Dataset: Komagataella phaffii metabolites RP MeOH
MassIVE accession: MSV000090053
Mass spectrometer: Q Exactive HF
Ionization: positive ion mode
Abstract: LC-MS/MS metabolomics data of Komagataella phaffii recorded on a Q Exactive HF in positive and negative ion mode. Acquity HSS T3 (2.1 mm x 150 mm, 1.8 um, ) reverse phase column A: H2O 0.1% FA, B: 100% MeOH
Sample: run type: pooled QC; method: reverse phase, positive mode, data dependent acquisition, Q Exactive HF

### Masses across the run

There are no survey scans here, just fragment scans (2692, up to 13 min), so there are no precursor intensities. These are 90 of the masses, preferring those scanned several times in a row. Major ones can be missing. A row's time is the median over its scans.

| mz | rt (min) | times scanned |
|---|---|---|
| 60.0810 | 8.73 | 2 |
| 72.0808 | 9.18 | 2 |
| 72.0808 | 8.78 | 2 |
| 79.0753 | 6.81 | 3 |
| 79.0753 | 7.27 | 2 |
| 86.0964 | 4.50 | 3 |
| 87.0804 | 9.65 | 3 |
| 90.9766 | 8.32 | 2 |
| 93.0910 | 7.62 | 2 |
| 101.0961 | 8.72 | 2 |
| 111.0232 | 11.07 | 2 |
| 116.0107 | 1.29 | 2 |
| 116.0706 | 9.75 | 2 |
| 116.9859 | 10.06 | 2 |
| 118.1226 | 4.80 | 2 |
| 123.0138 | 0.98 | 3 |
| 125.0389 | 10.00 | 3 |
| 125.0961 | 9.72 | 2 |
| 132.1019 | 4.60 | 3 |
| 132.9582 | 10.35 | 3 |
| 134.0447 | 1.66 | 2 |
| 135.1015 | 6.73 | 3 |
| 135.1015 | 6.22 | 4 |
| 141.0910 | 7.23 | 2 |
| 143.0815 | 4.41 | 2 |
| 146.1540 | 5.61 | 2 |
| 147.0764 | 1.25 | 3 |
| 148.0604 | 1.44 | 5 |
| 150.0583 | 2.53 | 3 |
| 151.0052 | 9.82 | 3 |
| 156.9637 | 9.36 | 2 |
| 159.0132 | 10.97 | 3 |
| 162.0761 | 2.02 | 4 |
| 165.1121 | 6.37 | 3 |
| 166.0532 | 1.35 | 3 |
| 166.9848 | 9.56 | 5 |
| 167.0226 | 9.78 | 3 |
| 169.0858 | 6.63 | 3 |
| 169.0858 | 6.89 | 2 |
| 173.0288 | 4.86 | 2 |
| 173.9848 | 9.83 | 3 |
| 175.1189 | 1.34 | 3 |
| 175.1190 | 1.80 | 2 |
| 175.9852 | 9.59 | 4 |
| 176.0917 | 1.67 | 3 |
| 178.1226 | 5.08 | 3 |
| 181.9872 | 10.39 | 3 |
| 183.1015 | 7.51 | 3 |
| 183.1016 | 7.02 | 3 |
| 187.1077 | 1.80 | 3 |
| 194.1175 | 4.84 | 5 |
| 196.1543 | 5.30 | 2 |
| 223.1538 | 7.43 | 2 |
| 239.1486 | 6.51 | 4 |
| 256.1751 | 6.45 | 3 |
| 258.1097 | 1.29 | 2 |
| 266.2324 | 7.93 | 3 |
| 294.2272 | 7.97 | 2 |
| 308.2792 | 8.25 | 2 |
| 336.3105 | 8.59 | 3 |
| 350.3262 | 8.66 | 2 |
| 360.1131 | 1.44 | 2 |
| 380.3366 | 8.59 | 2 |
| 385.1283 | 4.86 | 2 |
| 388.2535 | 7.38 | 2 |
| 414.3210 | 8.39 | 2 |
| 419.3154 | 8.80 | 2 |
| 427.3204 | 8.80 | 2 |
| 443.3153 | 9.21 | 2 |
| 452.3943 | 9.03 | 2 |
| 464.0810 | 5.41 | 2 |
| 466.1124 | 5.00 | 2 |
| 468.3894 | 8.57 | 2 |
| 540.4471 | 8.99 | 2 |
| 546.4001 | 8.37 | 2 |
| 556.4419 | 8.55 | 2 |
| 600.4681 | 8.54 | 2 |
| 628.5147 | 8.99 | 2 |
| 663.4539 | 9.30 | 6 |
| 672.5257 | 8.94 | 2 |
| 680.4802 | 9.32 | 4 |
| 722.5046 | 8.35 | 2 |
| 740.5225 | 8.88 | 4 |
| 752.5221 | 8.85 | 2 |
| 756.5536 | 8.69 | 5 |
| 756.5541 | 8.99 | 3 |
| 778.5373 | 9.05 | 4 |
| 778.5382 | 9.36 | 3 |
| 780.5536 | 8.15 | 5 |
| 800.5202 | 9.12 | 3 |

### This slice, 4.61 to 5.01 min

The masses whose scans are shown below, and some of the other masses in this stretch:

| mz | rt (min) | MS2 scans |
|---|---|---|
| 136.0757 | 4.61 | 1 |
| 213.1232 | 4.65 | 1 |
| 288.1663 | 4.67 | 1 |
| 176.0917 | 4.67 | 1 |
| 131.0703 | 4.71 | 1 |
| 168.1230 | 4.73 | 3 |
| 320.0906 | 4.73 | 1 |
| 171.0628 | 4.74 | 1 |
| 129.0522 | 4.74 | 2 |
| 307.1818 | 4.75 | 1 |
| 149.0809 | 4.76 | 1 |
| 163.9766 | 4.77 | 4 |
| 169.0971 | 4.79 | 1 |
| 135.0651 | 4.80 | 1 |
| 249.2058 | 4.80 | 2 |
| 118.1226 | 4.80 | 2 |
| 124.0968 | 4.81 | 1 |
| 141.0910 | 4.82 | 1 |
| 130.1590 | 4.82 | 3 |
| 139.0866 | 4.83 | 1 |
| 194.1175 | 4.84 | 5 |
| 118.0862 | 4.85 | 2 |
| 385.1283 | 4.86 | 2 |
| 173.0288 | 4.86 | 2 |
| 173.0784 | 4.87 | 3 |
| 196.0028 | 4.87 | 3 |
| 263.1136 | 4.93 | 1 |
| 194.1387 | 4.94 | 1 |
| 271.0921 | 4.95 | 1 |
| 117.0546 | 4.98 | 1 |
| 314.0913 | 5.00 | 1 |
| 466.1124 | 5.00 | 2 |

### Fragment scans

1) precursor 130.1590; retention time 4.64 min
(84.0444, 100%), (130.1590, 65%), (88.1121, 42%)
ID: Ion formula C8H20N+; adduct and structure open.

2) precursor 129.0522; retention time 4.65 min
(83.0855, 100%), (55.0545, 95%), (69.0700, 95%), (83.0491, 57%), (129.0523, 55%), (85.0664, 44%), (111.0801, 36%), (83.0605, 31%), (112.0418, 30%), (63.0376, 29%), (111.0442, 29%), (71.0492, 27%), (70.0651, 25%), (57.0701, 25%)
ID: Fragments with one fitting formula: 83.0605 C4H7N2+, 57.0701 C4H9+.

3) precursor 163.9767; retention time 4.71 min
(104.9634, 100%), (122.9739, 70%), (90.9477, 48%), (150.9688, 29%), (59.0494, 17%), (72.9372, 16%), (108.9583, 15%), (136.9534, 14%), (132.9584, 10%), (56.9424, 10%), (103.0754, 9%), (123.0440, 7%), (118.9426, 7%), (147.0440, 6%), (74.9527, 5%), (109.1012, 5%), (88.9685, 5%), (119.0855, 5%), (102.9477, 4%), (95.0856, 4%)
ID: Reads as inorganic or metal-containing ion.

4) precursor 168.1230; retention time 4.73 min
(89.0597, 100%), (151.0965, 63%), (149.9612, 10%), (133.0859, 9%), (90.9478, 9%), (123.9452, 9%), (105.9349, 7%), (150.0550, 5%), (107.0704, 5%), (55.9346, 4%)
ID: [M+NH4]+ of C6H14O4; a weak lead is Triethylene glycol, OCCOCCOCCO or something close to it.
Chance of each structure for C6H14O4 [M+NH4]+:
- Triethylene glycol, OCCOCCOCCO 0.49
- none of these 0.51
Annotated peaks:
- 89.0597: C4H9O2+
- 107.0704: C4H11O3+ (C2H7NO lost)
- 133.0859: C6H13O3+ (H2O + NH3 lost)
- 151.0965: C6H15O4+ (NH3 lost)

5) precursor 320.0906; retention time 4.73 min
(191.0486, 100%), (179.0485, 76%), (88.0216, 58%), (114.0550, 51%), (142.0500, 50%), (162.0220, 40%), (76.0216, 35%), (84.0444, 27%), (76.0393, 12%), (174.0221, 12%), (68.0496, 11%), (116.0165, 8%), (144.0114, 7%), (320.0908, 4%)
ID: Likely formula C11H17N3O6S ([M+H]+, ion C11H18N3O6S+). Likely class: Carboxylic acids and derivatives.
Chance of each structure for C11H17N3O6S [M+H]+:
- NC(CSCN1C(=O)CCC1C(=O)O)C(=O)NCC(=O)O 0.19
- none of these 0.81
Annotated peaks:
- 68.0496: C4H6N+
- 76.0216: C2H6NS+
- 76.0393: C2H6NO2+
- 84.0444: C4H6NO+
- 88.0216: C3H6NS+
- 114.0550: C5H8NO2+
- 116.0165: C4H6NOS+
- 142.0500: C6H8NO3+
- 144.0114: C5H6NO2S+
- 162.0220: C5H8NO3S+
- 174.0221: C6H8NO3S+
- 179.0485: C5H11N2O3S+
- 191.0486: C6H11N2O3S+
- 320.0908: C11H18N3O6S+ precursor

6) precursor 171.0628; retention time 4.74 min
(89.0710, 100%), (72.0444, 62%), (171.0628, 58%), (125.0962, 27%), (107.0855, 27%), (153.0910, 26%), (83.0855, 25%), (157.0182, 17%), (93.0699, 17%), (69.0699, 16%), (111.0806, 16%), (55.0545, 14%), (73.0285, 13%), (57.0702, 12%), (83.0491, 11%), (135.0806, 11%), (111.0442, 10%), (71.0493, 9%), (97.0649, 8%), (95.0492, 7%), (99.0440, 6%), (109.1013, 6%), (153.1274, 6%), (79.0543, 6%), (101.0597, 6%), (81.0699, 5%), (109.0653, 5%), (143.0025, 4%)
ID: Likely formula C6H12O4 ([M+Na]+, ion C6H12NaO4+).

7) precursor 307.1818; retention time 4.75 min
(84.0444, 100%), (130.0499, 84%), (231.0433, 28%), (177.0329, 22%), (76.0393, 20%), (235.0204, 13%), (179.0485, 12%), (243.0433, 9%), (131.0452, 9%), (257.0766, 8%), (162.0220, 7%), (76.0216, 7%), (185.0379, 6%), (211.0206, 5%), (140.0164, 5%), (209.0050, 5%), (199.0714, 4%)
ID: Fragments with one fitting formula: 130.0499 C5H8NO3+, 84.0444 C4H6NO+, 76.0393 C2H6NO2+. Often a marker: 84.0444 (glutamate or glutamine fragment); isomers are possible.

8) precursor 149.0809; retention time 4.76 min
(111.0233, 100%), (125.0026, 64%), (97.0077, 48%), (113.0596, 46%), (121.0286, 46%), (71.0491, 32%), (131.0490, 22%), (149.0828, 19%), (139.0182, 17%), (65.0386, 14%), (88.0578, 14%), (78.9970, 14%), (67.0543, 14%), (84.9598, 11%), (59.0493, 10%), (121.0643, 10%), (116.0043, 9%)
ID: Comes out with scan 6, and together they fit one molecule, C6H12O4, as [M+Na]+ there and [M+H]+ here. The ion is then C6H13O4+.

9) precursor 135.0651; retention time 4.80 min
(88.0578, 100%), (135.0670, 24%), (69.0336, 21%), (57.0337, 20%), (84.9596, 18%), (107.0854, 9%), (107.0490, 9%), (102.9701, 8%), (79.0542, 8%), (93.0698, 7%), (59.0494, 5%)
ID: Likely formula C5H10O4 ([M+H]+, ion C5H11O4+).

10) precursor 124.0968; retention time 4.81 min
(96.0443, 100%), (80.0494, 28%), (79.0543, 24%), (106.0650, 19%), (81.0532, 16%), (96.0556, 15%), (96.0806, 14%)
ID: No confident match or formula.

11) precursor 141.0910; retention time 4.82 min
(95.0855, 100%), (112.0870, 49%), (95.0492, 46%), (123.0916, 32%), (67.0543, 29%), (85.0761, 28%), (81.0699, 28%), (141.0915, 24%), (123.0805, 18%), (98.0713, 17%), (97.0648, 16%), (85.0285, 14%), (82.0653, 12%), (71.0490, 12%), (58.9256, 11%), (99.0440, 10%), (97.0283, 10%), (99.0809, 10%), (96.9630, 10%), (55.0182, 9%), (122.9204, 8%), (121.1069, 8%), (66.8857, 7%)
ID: Likely formula C8H12O2 ([M+H]+, ion C8H13O2+).
Annotated peaks:
- 55.0182: C3H3O+ (C5H10O lost)
- 67.0543: C5H7+ (C3H6O2 lost)
- 71.0490: C4H7O+ (C4H6O lost)
- 81.0699: C6H9+ (C2H4O2 lost)
- 85.0285: C4H5O2+ (C4H8 lost)
- 95.0492: C6H7O+ (C2H6O lost)
- 95.0855: C7H11+ (CH2O2 lost)
- 97.0283: C5H5O2+ (C3H8 lost)
- 97.0648: C6H9O+ (C2H4O lost)
- 99.0440: C5H7O2+ (C3H6 lost)
- 99.0809: C6H11O+ (C2H2O lost)
- 123.0805: C8H11O+ (H2O lost)
- 141.0915: C8H13O2+ precursor

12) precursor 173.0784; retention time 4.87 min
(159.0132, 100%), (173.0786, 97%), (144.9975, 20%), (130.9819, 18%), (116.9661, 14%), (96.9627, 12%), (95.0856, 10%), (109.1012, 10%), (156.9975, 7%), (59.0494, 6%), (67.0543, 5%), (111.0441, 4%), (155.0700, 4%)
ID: Ion formula C6H14NaO4+; adduct and structure open. This ion alone may not settle the call. Some main peaks are unassigned, so the spectrum may be mixed.

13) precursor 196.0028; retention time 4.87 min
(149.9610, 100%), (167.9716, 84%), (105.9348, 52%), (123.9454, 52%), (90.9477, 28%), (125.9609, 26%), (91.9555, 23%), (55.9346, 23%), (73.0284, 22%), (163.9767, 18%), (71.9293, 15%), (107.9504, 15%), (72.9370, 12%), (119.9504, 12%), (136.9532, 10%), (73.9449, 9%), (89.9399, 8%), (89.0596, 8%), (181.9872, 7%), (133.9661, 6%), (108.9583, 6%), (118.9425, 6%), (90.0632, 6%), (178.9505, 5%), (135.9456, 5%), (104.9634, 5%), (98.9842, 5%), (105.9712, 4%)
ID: Reads as inorganic or metal-containing ion.

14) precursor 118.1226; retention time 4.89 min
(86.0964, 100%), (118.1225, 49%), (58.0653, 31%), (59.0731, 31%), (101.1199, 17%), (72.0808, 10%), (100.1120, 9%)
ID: Ion formula C6H16NO+; adduct and structure open.
Annotated peaks:
- 58.0653: C3H8N+ (C3H8O lost)
- 72.0808: C4H10N+ (C2H6O lost)
- 86.0964: C5H12N+ (CH4O lost)
- 100.1120: C6H14N+ (H2O lost)
- 118.1225: C6H16NO+ precursor

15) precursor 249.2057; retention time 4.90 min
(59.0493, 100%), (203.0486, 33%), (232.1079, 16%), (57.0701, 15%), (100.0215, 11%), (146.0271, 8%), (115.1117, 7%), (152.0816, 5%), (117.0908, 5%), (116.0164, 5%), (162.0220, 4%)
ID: Likely formula C13H28O4 ([M+H]+, ion C13H29O4+). Likely class: Organooxygen compounds.
Chance of each structure for C13H28O4 [M+H]+:
- 3-[3-(3-butoxypropoxy)propoxy]propan-1-ol, CCCCOCCCOCCCOCCCO 0.05
- Tripropylene glycol butyl ether, CCCCOC(CC)OC(C)COC(O)CC 0.04
- Tri(propylene glycol) butyl ether, CCCCOCC(C)OCC(C)OCC(C)O 0.03
- none of these 0.88
Annotated peaks:
- 57.0701: C4H9+
- 59.0493: C3H7O+
- 115.1117: C7H15O+
- 117.0908: C6H13O2+

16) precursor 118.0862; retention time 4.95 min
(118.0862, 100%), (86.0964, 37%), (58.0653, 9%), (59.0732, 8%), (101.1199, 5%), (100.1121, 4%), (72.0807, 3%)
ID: Ion formula C5H12NO2+; adduct and structure open.

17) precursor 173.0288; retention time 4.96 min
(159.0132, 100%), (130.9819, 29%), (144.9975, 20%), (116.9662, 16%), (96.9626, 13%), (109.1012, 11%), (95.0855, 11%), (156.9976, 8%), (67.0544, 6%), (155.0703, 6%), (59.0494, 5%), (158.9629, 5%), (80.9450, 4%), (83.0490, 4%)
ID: Likely magnesium adduct ion: MgC4H6N4ONa+.

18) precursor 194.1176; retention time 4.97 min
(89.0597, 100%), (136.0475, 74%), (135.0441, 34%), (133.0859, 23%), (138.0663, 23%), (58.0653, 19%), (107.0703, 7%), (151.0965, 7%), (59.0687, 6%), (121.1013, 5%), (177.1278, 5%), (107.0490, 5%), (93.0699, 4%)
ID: Likely formula C11H15NO2 ([M+H]+, ion C11H16NO2+).
Annotated peaks:
- 58.0653: C3H8N+
- 93.0699: C7H9+
- 107.0490: C7H7O+ (C4H9NO lost)
- 121.1013: C9H13+ (C2H3NO2 lost)
- 135.0441: C8H7O2+ (C3H9N lost)

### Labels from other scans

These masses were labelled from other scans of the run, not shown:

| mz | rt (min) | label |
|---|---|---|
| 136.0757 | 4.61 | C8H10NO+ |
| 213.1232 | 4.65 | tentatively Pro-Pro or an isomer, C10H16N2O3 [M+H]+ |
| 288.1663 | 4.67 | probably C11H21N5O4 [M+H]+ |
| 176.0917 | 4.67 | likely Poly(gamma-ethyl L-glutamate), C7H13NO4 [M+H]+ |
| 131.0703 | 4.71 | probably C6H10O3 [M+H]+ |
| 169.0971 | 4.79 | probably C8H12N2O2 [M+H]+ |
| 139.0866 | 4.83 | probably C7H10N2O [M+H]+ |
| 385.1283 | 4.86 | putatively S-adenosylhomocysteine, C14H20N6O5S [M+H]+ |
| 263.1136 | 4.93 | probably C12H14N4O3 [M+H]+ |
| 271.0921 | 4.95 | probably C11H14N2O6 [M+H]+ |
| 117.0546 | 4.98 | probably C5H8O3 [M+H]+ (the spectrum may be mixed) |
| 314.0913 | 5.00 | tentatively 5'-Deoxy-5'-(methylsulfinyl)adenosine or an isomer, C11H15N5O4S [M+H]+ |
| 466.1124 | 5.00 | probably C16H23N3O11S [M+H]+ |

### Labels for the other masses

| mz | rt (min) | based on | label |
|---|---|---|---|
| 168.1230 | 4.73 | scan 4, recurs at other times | tentatively Triethylene glycol or an isomer, C6H14O4 [M+NH4]+, usually a lab contaminant (perhaps background, or a peak's tail) |
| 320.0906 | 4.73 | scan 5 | probably C11H17N3O6S [M+H]+ |
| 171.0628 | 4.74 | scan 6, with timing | probably [M+Na]+ of the molecule that gives 149.0809 (C6H12O4) |
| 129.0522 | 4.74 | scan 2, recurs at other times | unassigned (perhaps background, or a peak's tail) |
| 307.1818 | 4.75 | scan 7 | unassigned |
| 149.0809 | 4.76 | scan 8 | probably C6H12O4 [M+H]+ |
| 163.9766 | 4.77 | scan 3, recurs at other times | probably an inorganic or metal-containing ion (perhaps background, or a peak's tail) |
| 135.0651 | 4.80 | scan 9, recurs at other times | probably C5H10O4 [M+H]+ (perhaps background, or a peak's tail) |
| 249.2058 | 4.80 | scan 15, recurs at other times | probably C13H28O4 [M+H]+ (perhaps background, or a peak's tail) |
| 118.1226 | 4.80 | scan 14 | C6H16NO+ |
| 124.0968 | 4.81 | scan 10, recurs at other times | unassigned (perhaps background, or a peak's tail) |
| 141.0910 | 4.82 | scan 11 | probably C8H12O2 [M+H]+ |
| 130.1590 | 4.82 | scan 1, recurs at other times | probably C8H20N+ (perhaps background, or a peak's tail) |
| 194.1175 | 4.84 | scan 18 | probably C11H15NO2 [M+H]+ |
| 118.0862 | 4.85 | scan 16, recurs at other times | probably C5H12NO2+ (perhaps background, or a peak's tail) |
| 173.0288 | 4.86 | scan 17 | probably a magnesium adduct ion |
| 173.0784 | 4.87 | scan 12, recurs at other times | probably C6H14NaO4+ (the spectrum may be mixed) (perhaps background, or a peak's tail) |
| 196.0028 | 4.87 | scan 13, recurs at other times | probably an inorganic or metal-containing ion (perhaps background, or a peak's tail) |
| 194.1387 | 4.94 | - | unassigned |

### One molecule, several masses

- At 4.76 min, 2 masses probably come from one molecule, C6H12O4: 149.0809 [M+H]+ and 171.0628 [M+Na]+.